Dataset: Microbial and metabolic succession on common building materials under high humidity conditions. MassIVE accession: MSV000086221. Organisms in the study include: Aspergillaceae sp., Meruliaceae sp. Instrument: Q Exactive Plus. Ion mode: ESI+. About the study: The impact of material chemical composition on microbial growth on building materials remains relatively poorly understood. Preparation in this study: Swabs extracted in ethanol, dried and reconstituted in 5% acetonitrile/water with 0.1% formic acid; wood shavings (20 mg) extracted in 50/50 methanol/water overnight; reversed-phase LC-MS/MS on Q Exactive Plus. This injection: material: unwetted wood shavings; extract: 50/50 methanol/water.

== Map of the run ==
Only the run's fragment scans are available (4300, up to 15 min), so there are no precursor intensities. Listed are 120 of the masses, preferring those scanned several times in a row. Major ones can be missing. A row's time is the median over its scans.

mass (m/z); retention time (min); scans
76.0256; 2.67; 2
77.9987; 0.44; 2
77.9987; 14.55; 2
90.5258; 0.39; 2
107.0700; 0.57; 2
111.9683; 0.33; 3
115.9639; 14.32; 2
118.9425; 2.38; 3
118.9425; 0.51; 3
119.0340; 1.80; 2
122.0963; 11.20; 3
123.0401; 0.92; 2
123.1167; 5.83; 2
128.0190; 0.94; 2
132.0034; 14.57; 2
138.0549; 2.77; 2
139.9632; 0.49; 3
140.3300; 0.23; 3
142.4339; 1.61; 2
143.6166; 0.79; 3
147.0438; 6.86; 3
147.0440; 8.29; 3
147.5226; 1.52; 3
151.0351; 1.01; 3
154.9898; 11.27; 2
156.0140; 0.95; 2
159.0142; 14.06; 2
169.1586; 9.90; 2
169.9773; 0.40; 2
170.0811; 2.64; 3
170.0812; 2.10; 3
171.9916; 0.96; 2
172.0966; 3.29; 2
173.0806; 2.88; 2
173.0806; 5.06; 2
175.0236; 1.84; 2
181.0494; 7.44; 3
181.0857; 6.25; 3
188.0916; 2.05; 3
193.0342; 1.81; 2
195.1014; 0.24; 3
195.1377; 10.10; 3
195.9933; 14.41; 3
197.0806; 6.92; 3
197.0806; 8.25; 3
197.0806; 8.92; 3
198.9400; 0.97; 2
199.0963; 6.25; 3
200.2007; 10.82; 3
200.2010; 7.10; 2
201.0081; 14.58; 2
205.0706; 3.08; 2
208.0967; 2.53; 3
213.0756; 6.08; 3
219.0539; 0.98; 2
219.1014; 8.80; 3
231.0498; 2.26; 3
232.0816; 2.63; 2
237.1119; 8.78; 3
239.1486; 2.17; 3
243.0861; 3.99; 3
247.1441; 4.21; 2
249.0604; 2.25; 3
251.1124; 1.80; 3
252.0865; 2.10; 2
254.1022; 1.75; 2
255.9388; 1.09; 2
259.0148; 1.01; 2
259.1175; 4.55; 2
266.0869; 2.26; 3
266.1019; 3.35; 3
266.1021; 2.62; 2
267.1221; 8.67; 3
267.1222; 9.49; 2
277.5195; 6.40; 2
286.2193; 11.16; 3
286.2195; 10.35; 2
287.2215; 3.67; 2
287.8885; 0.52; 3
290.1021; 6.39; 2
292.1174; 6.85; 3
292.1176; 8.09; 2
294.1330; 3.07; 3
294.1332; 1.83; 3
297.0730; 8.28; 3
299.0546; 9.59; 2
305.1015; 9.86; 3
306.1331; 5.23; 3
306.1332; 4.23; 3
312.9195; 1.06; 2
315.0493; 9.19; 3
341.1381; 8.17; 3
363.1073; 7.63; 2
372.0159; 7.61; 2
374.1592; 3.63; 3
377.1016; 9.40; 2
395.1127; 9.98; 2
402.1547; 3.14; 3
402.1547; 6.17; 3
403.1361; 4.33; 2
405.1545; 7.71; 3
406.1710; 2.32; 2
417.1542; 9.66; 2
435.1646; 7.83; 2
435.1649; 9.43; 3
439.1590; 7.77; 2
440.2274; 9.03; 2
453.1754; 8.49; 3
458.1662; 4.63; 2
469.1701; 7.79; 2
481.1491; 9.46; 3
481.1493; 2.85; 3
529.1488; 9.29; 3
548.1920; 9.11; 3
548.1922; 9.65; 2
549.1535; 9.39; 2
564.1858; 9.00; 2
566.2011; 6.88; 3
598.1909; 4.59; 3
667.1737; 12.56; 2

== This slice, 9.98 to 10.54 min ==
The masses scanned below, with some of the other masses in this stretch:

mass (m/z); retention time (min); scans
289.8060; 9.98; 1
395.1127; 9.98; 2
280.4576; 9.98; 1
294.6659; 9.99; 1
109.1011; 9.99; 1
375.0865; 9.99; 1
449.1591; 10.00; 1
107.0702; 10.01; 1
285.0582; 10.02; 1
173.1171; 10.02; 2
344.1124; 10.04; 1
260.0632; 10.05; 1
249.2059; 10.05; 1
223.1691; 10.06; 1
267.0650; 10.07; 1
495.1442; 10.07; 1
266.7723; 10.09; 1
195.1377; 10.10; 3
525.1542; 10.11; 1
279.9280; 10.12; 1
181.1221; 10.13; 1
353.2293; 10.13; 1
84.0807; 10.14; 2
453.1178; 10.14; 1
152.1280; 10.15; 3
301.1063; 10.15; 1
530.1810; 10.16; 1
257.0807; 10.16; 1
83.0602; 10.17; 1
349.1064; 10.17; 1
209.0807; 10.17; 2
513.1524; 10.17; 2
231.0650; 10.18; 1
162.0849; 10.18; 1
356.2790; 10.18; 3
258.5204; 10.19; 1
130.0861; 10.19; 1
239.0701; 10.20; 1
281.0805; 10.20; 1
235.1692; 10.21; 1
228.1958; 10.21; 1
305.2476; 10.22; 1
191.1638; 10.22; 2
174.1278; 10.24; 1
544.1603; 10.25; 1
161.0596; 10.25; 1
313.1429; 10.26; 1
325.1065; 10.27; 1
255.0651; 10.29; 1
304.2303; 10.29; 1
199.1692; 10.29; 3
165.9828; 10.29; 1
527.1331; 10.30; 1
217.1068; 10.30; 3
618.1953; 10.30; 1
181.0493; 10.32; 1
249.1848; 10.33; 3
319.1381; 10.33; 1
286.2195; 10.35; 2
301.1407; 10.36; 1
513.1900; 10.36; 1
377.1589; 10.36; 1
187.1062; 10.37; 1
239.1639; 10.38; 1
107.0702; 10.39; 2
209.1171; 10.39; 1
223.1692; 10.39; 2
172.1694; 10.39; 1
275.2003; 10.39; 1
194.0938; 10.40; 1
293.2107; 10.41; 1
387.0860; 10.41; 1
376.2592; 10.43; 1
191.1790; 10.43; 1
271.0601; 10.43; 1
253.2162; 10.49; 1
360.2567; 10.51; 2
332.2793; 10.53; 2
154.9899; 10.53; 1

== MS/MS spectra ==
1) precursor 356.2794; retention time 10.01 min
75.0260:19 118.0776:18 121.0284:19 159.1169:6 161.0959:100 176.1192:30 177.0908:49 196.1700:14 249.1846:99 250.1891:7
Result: [M+NH4]+ of C20H34O4; best candidate, uncertain: 1,4-bis(2-tert-butylperoxypropan-2-yl)benzene, CC(C)(C)OOC(C)(C)c1ccc(C(C)(C)OOC(C)(C)C)cc1.
Chance of each structure for C20H34O4 [M+NH4]+:
0.55 1,4-bis(2-tert-butylperoxypropan-2-yl)benzene, CC(C)(C)OOC(C)(C)c1ccc(C(C)(C)OOC(C)(C)C)cc1
0.45 other
Peak formulas, by exact mass:
118.0776 = C9H10+•
121.0284 = C7H5O2+
159.1169 = C12H15+
161.0959 = C11H13O+
176.1192 = C12H16O+•
177.0908 = C11H13O2+
196.1700 = C12H22NO+ (loss of C8H16O3)

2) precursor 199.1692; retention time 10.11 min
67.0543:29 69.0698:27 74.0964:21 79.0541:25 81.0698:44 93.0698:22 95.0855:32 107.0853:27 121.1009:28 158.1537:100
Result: Ion C12H23O2+, likely [M+H]+ of C12H22O2; structure open.
Peak formulas, by exact mass:
67.0543 = C5H7+ (loss of C7H16O2)
69.0698 = C5H9+ (loss of C7H14O2)
79.0541 = C6H7+
81.0698 = C6H9+ (loss of C6H14O2)
93.0698 = C7H9+
95.0855 = C7H11+ (loss of C5H12O2)
107.0853 = C8H11+
121.1009 = C9H13+

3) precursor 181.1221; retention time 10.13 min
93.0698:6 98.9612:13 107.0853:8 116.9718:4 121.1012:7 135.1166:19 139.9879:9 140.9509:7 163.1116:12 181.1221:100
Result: Ion C11H17O2+, likely [M+H]+ of C11H16O2; structure open.
Chance of each structure for C11H16O2 [M+H]+:
0.15 Dihydroactinidiolide, CC1(C)CCCC2(C)OC(=O)C=C12
0.85 other
Peak formulas, by exact mass:
93.0698 = C7H9+ (loss of C4H8O2)
107.0853 = C8H11+ (loss of C3H6O2)
121.1012 = C9H13+ (loss of C2H4O2)
135.1166 = C10H15+ (loss of CH2O2)
163.1116 = C11H15O+ (loss of H2O)
181.1221 = C11H17O2+ precursor

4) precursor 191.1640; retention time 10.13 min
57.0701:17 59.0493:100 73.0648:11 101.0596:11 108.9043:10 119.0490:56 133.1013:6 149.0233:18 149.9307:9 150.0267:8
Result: Tentative composition C10H23O3+.
Chance of each structure for C10H22O3 [M+H]+:
0.27 1-(1-butoxypropan-2-yloxy)propan-2-ol, CCCCOCC(C)OCC(C)O
0.73 other
Peak formulas, by exact mass:
57.0701 = C4H9+ (loss of C6H14O3)
59.0493 = C3H7O+ (loss of C7H16O2)
73.0648 = C4H9O+ (loss of C6H14O2)
101.0596 = C5H9O2+

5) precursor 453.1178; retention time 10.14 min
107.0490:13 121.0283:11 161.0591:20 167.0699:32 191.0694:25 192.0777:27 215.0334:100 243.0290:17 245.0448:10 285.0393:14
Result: The ion is C24H21O9+. Likely class: Benzodioxanes.
Peak formulas, by exact mass:
107.0490 = C7H7O+
121.0283 = C7H5O2+
161.0591 = C10H9O2+
167.0699 = C9H11O3+
191.0694 = C11H11O3+
192.0777 = C11H12O3+•
215.0334 = C12H7O4+
243.0290 = C13H7O5+
245.0448 = C13H9O5+
285.0393 = C15H9O6+ (loss of C9H12O3)

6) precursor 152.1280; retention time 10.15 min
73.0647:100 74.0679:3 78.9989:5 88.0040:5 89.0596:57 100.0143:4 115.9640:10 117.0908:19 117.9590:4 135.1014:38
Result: [M+NH4]+ of C6H14O3; best candidate, uncertain: 2-(2-Ethoxyethoxy)ethanol, CCOCCOCCO. Likely class: Organooxygen compounds.
Chance of each structure for C6H14O3 [M+NH4]+:
0.66 2-(2-Ethoxyethoxy)ethanol, CCOCCOCCO
0.34 other
Peak formulas, by exact mass:
73.0647 = C4H9O+
89.0596 = C4H9O2+
117.0908 = C6H13O2+ (loss of H2O + NH3)
135.1014 = C6H15O3+ (loss of NH3)

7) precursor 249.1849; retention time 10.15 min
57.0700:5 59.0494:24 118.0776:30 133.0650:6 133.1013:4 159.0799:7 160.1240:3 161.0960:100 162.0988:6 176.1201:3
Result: The ion is C16H25O2+. Possibly formed in the source.
Peak formulas, by exact mass:
57.0700 = C4H9+ (loss of C12H16O2)
59.0494 = C3H7O+ (loss of C13H18O)
118.0776 = C9H10+•
133.0650 = C9H9O+ (loss of C7H16O)
161.0960 = C11H13O+ (loss of C5H12O)

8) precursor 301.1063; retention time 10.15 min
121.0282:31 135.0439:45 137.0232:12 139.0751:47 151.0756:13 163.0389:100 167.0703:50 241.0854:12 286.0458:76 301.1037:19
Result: Ion C17H17O5+, likely [M+H]+ of C17H16O5; structure open. Likely class: Isoflavonoids.
Chance of each structure for C17H16O5 [M+H]+:
0.14 3-(3,4-dimethoxyphenyl)-7-hydroxy-2,3-dihydrochromen-4-one, COc1ccc(C2COc3cc(O)ccc3C2=O)cc1OC
0.05 COc1ccc(C2COc3cc(O)ccc3C2=O)c(OC)c1
0.81 other
Peak formulas, by exact mass:
121.0282 = C7H5O2+ (loss of C10H12O3)
135.0439 = C8H7O2+ (loss of C9H10O3)
137.0232 = C7H5O3+ (loss of C10H12O2)
139.0751 = C8H11O2+ (loss of C9H6O3)
151.0756 = C9H11O2+ (loss of C8H6O3)
163.0389 = C9H7O3+ (loss of C8H10O2)
167.0703 = C9H11O3+ (loss of C8H6O2)
241.0854 = C15H13O3+ (loss of C2H4O2)
301.1037 = C17H17O5+ precursor

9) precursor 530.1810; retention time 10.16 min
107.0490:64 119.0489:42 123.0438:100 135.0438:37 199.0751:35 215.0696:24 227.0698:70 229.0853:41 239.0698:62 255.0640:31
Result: Tentative composition C30H28NO8+.
Peak formulas, by exact mass:
107.0490 = C7H7O+
119.0489 = C8H7O+
123.0438 = C7H7O2+
135.0438 = C8H7O2+
199.0751 = C13H11O2+
215.0696 = C13H11O3+
227.0698 = C14H11O3+
229.0853 = C14H13O3+
239.0698 = C15H11O3+
255.0640 = C15H11O4+

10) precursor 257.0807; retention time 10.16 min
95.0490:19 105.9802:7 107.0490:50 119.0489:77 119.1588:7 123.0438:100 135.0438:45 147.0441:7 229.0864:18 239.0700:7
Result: Ion C15H13O4+, likely [M+H]+ of C15H12O4; structure open.
Peak formulas, by exact mass:
95.0490 = C6H7O+ (loss of C9H6O3)
107.0490 = C7H7O+ (loss of C8H6O3)
119.0489 = C8H7O+ (loss of C7H6O3)
123.0438 = C7H7O2+ (loss of C8H6O2)
135.0438 = C8H7O2+ (loss of C7H6O2)
147.0441 = C9H7O2+ (loss of C6H6O2)
229.0864 = C14H13O3+ (loss of CO)
239.0700 = C15H11O3+ (loss of H2O)

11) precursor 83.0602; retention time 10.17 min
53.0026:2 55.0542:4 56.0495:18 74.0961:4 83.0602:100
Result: Ion C4H7N2+, likely [M+H]+ of C4H6N2; structure open.
Chance of each structure for C4H6N2 [M+H]+:
0.38 Fomepizole, Cc1cn[nH]c1
0.07 4-methylimidazole, Cc1cnc[nH]1
0.55 other
Peak formulas, by exact mass:
56.0495 = C3H6N+ (loss of HCN)
83.0602 = C4H7N2+ precursor

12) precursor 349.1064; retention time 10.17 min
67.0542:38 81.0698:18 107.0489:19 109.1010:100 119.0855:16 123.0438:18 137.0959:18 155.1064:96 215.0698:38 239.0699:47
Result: Formula candidates: C21H17O5+, score 0.72; C13H21N2O7S+, score 0.25. Under C21H17O5+: assigned ions: 239.0699 C15H11O3+, 215.0698 C13H11O3+, 123.0438 C7H7O2+, 119.0855 C9H11+, 107.0489 C7H7O+, 81.0698 C6H9+, 67.0542 C5H7+. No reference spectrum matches.

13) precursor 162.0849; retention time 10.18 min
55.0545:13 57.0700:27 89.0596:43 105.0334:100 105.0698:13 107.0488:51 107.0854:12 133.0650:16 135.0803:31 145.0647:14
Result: No formula scored well. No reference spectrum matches.

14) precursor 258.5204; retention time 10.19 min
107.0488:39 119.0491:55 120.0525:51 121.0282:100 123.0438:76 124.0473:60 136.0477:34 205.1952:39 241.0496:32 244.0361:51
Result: No formula scored well. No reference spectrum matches.

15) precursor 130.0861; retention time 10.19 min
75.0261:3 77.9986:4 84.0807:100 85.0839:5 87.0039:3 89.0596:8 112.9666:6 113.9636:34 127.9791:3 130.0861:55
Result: Ion C6H12NO2+, likely [M+H]+ of C6H11NO2; structure open.
Chance of each structure for C6H11NO2 [M+H]+:
0.11 Pipecolic acid, O=C(O)C1CCCCN1
0.04 cycloleucine, NC1(C(=O)O)CCCC1
0.85 other
Peak formulas, by exact mass:
84.0807 = C5H10N+ (loss of CH2O2)
89.0596 = C4H9O2+ (loss of C2H3N)
130.0861 = C6H12NO2+ precursor

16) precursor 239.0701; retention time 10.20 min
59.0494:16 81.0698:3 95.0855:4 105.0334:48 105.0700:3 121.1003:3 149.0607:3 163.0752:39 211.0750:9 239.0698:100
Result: The ion is C15H11O3+.
Peak formulas, by exact mass:
105.0334 = C7H5O+ (loss of C8H6O2)
211.0750 = C14H11O2+ (loss of CO)
239.0698 = C15H11O3+ precursor

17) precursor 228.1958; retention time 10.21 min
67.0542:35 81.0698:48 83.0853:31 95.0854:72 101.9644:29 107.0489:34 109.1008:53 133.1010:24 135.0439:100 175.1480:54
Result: The ion is C13H26NO2+.
Peak formulas, by exact mass:
67.0542 = C5H7+ (loss of C8H19NO2)
81.0698 = C6H9+ (loss of C7H17NO2)
83.0853 = C6H11+ (loss of C7H15NO2)
95.0854 = C7H11+ (loss of C6H15NO2)
107.0489 = C7H7O+
109.1008 = C8H13+ (loss of C5H13NO2)
133.1010 = C10H13+
175.1480 = C13H19+ (loss of 2 H2O + NH3)

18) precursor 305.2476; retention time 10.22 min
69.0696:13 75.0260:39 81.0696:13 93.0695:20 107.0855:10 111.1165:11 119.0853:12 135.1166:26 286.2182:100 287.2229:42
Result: Tentative composition C20H33O2+. Much of the strong signal is not assigned to this ion.

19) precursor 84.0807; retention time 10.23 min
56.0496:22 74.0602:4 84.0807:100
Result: The ion is C5H10N+.
Chance of each structure for C5H9N [M+H]+:
0.08 Pentanenitrile, CCCCC#N
0.08 2-Methylbutyronitrile, CCC(C)C#N
0.84 other
Peak formulas, by exact mass:
56.0496 = C3H6N+ (loss of C2H4)
84.0807 = C5H10N+ precursor

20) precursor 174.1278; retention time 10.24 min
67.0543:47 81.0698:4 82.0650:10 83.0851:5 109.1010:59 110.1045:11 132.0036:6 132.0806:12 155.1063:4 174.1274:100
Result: The ion is C12H16N+.
Peak formulas, by exact mass:
67.0543 = C5H7+ (loss of C7H9N)
81.0698 = C6H9+ (loss of C6H7N)
82.0650 = C5H8N+ (loss of C7H8)
83.0851 = C6H11+ (loss of C6H5N)
109.1010 = C8H13+ (loss of C4H3N)
132.0806 = C9H10N+ (loss of C3H6)
174.1274 = C12H16N+ precursor

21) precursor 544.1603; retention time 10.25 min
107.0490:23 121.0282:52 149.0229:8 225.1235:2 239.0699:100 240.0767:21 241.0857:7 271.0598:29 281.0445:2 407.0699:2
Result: Tentative composition C30H26NO9+. This ion alone may not settle the call.
Peak formulas, by exact mass:
107.0490 = C7H7O+
121.0282 = C7H5O2+
149.0229 = C8H5O3+
239.0699 = C15H11O3+
241.0857 = C15H13O3+
271.0598 = C15H11O5+

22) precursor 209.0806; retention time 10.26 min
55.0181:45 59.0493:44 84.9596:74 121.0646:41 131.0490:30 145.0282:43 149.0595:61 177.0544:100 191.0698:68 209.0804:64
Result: The ion is C11H13O4+.
Chance of each structure for C11H12O4 [M+H]+:
0.19 Sinapaldehyde, COc1cc(C=CC=O)cc(OC)c1O
0.06 Methyl ferulate, COC(=O)C=Cc1ccc(O)c(OC)c1
0.75 other
Peak formulas, by exact mass:
55.0181 = C3H3O+ (loss of C8H10O3)
59.0493 = C3H7O+ (loss of C8H6O3)
121.0646 = C8H9O+ (loss of C3H4O3)
131.0490 = C9H7O+ (loss of C2H6O3)
145.0282 = C9H5O2+
149.0595 = C9H9O2+ (loss of C2H4O2)
177.0544 = C10H9O3+ (loss of CH4O)
191.0698 = C11H11O3+ (loss of H2O)
209.0804 = C11H13O4+ precursor

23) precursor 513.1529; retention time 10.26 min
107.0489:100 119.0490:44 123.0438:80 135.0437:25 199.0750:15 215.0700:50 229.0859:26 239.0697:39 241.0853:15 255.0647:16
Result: The ion is C30H25O8+.
Peak formulas, by exact mass:
107.0489 = C7H7O+
119.0490 = C8H7O+
123.0438 = C7H7O2+
135.0437 = C8H7O2+
199.0750 = C13H11O2+
215.0700 = C13H11O3+
229.0859 = C14H13O3+
239.0697 = C15H11O3+
241.0853 = C15H13O3+
255.0647 = C15H11O4+

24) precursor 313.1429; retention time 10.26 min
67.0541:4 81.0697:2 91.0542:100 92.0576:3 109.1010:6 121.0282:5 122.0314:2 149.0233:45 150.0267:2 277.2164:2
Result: The ion is C19H21O4+. Likely class: Benzene and substituted derivatives.
Peak formulas, by exact mass:
91.0542 = C7H7+
109.1010 = C8H13+
121.0282 = C7H5O2+ (loss of C12H16O2)
149.0233 = C8H5O3+ (loss of C11H16O)

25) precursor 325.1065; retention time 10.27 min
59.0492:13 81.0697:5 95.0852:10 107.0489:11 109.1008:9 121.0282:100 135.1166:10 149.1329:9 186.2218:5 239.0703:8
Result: Tentative composition C19H17O5+.
Peak formulas, by exact mass:
59.0492 = C3H7O+
81.0697 = C6H9+
95.0852 = C7H11+
107.0489 = C7H7O+
121.0282 = C7H5O2+
239.0703 = C15H11O3+ (loss of C4H6O2)

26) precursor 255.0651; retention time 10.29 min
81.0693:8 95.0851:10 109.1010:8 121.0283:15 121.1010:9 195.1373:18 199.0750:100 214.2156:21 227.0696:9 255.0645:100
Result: The ion is C15H11O4+.
Peak formulas, by exact mass:
121.0283 = C7H5O2+ (loss of C8H6O2)
199.0750 = C13H11O2+ (loss of C2O2)
227.0696 = C14H11O3+ (loss of CO)
255.0645 = C15H11O4+ precursor

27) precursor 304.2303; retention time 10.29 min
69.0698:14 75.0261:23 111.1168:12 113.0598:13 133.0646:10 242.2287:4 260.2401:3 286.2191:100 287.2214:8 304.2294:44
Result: Formula only (level 4): ion C16H34NO2S+; adduct uncertain.
Peak formulas, by exact mass:
69.0698 = C5H9+
75.0261 = C3H7S+
111.1168 = C8H15+ (loss of C8H19NO2S)
113.0598 = C6H9O2+
286.2191 = C16H32NOS+ (loss of H2O)
304.2294 = C16H34NO2S+ precursor

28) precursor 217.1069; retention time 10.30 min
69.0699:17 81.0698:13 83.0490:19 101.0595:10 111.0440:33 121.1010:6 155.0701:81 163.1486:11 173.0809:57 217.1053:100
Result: The ion is C10H17O5+.
Peak formulas, by exact mass:
69.0699 = C5H9+ (loss of C5H8O5)
81.0698 = C6H9+ (loss of C4H8O5)
83.0490 = C5H7O+ (loss of C5H10O4)
101.0595 = C5H9O2+ (loss of C5H8O3)
111.0440 = C6H7O2+ (loss of C4H10O3)
121.1010 = C9H13+ (loss of CH4O5)
155.0701 = C8H11O3+ (loss of C2H6O2)
173.0809 = C8H13O4+ (loss of C2H4O)
217.1053 = C10H17O5+ precursor

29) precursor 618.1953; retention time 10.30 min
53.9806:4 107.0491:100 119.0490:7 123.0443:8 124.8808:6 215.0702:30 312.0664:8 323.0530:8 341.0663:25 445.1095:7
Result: By mass alone: 123.0443 C7H7O2+, 107.0491 C7H7O+. Formula candidates: C31H33NNaO11+, score 0.15. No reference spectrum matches.

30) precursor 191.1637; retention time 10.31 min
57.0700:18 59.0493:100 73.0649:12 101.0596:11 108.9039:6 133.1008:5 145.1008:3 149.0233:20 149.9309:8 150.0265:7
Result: Ion C10H23O3+, likely [M+H]+ of C10H22O3; structure open. Likely class: Organooxygen compounds.
Chance of each structure for C10H22O3 [M+H]+:
0.17 1-(1-butoxypropan-2-yloxy)propan-2-ol, CCCCOCC(C)OCC(C)O
0.03 3-(3-butoxypropoxy)propan-1-ol, CCCCOCCCOCCCO (in silico)
0.80 other
Peak formulas, by exact mass:
57.0700 = C4H9+ (loss of C6H14O3)
59.0493 = C3H7O+ (loss of C7H16O2)
73.0649 = C4H9O+ (loss of C6H14O2)
101.0596 = C5H9O2+

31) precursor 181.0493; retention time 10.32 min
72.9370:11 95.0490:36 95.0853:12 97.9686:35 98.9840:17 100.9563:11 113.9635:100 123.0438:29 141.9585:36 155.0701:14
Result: Tentative composition C9H9O4+. Possibly formed in the source. Much of the strong signal is not assigned to this ion.

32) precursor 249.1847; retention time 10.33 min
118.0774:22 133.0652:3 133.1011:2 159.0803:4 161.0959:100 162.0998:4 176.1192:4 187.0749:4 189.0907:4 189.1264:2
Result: The ion is C16H25O2+. Possibly formed in the source.
Peak formulas, by exact mass:
118.0774 = C9H10+•
161.0959 = C11H13O+ (loss of C5H12O)

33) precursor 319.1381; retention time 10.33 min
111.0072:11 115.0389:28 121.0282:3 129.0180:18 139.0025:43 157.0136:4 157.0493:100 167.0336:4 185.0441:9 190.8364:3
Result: Acetyltriethyl citrate, C14H22O8, [M+H]+, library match (level 2). SMILES C(=O)(CC(CC(=O)OCC)(OC(C)=O)C(=O)OCC)OCC. Class: Organic acids and derivatives > Carboxylic acids and derivatives.
Peak formulas, by exact mass:
115.0389 = C5H7O3+
129.0180 = C5H5O4+ (loss of C9H18O4)
157.0136 = C6H5O5+ (loss of C8H18O3)
157.0493 = C7H9O4+ (loss of C7H14O4)
167.0336 = C8H7O4+
185.0441 = C8H9O5+ (loss of C6H14O3)

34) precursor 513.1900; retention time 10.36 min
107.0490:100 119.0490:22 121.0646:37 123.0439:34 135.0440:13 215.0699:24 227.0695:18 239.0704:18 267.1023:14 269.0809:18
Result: Tentative composition C31H29O7+.
Peak formulas, by exact mass:
107.0490 = C7H7O+
119.0490 = C8H7O+
121.0646 = C8H9O+
123.0439 = C7H7O2+
135.0440 = C8H7O2+
215.0699 = C13H11O3+
227.0695 = C14H11O3+
239.0704 = C15H11O3+
269.0809 = C16H13O4+

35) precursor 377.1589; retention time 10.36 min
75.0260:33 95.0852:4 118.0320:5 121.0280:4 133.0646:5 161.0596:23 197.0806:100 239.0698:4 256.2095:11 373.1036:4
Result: Tentative composition C20H25O7+.
Peak formulas, by exact mass:
121.0280 = C7H5O2+
133.0646 = C9H9O+
161.0596 = C10H9O2+
197.0806 = C10H13O4+ (loss of C10H12O3)

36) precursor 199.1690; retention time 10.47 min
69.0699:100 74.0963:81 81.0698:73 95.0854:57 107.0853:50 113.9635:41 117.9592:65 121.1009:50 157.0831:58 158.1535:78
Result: Ion C12H23O2+, likely [M+H]+ of C12H22O2; structure open.
Peak formulas, by exact mass:
69.0699 = C5H9+ (loss of C7H14O2)
81.0698 = C6H9+ (loss of C6H14O2)
95.0854 = C7H11+ (loss of C5H12O2)
107.0853 = C8H11+
121.1009 = C9H13+

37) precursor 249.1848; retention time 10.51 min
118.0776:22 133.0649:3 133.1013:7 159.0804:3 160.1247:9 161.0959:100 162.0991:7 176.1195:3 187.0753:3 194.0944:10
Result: The ion is C16H25O2+. Possibly formed in the source.
Peak formulas, by exact mass:
118.0776 = C9H10+•
133.1013 = C10H13+ (loss of C6H12O2)
161.0959 = C11H13O+ (loss of C5H12O)

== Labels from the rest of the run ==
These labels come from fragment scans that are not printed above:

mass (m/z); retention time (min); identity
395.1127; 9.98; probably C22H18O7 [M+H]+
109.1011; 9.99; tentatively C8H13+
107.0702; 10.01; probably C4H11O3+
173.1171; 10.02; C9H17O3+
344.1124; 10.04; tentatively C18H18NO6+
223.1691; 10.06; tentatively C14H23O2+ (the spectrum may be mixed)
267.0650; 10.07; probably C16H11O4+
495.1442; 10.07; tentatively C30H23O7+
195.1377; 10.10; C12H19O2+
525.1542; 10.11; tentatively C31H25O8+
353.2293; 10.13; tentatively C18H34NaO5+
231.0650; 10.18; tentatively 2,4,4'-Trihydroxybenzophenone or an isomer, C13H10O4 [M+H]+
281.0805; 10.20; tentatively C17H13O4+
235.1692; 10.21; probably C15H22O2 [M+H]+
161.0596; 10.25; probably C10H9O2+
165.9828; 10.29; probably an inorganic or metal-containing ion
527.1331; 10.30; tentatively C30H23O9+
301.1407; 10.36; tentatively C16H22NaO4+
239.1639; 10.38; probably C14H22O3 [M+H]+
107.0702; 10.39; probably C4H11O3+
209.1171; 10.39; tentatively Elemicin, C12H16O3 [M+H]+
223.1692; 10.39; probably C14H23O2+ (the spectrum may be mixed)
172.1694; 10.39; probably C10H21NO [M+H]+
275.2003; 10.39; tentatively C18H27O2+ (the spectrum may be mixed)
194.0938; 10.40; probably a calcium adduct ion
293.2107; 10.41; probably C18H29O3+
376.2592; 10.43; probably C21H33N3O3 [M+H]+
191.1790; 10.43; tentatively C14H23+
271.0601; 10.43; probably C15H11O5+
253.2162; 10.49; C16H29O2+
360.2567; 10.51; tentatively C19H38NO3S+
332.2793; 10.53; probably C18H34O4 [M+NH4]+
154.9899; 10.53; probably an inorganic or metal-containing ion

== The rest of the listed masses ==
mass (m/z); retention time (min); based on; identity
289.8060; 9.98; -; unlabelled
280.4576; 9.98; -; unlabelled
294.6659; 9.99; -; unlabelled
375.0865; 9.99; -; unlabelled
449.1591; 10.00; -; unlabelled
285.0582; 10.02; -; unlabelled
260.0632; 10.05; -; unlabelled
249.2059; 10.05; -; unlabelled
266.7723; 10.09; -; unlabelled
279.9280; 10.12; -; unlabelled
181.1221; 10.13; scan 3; probably C11H16O2 [M+H]+
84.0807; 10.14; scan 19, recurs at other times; C5H10N+ (perhaps background, or a peak's tail)
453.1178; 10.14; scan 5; C24H21O9+
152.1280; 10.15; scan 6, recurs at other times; tentatively 2-(2-Ethoxyethoxy)ethanol, C6H14O3 [M+NH4]+, usually a lab contaminant (perhaps background, or a peak's tail)
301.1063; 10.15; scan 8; probably C17H16O5 [M+H]+
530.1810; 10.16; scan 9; tentatively C30H28NO8+
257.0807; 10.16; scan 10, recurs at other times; probably C15H12O4 [M+H]+ (perhaps background, or a peak's tail)
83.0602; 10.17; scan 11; probably C4H6N2 [M+H]+
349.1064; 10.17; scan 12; unlabelled
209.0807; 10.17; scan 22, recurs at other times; C11H13O4+ (perhaps background, or a peak's tail)
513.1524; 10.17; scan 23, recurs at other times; C30H25O8+ (perhaps background, or a peak's tail)
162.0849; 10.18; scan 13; unlabelled
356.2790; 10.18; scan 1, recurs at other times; tentatively 1,4-bis(2-tert-butylperoxypropan-2-yl)benzene, C20H34O4 [M+NH4]+, usually a lab contaminant (perhaps background, or a peak's tail)
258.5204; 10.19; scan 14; unlabelled
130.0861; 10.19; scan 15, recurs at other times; probably C6H11NO2 [M+H]+ (perhaps background, or a peak's tail)
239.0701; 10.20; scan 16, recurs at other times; C15H11O3+ (perhaps background, or a peak's tail)
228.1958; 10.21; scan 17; C13H26NO2+
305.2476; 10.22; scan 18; tentatively C20H33O2+ (the spectrum may be mixed)
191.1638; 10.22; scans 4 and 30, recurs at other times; probably C10H22O3 [M+H]+ (perhaps background, or a peak's tail)
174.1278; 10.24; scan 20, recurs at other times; C12H16N+ (perhaps background, or a peak's tail)
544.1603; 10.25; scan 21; tentatively C30H26NO9+
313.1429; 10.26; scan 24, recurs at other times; C19H21O4+ (perhaps background, or a peak's tail)
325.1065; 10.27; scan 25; tentatively C19H17O5+
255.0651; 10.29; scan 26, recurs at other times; C15H11O4+ (perhaps background, or a peak's tail)
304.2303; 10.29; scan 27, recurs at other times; C16H34NO2S+ (perhaps background, or a peak's tail)
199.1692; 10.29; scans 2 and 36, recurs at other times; probably C12H22O2 [M+H]+ (perhaps background, or a peak's tail)
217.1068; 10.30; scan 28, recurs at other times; C10H17O5+ (perhaps background, or a peak's tail)
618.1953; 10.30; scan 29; unlabelled
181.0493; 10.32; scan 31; tentatively C9H9O4+ (the spectrum may be mixed)
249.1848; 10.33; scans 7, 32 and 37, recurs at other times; C16H25O2+ (perhaps background, or a peak's tail)
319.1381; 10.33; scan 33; putatively Acetyltriethyl citrate, C14H22O8 [M+H]+, usually a lab contaminant
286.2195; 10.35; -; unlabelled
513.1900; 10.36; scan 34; tentatively C31H29O7+
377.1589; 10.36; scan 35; tentatively C20H25O7+
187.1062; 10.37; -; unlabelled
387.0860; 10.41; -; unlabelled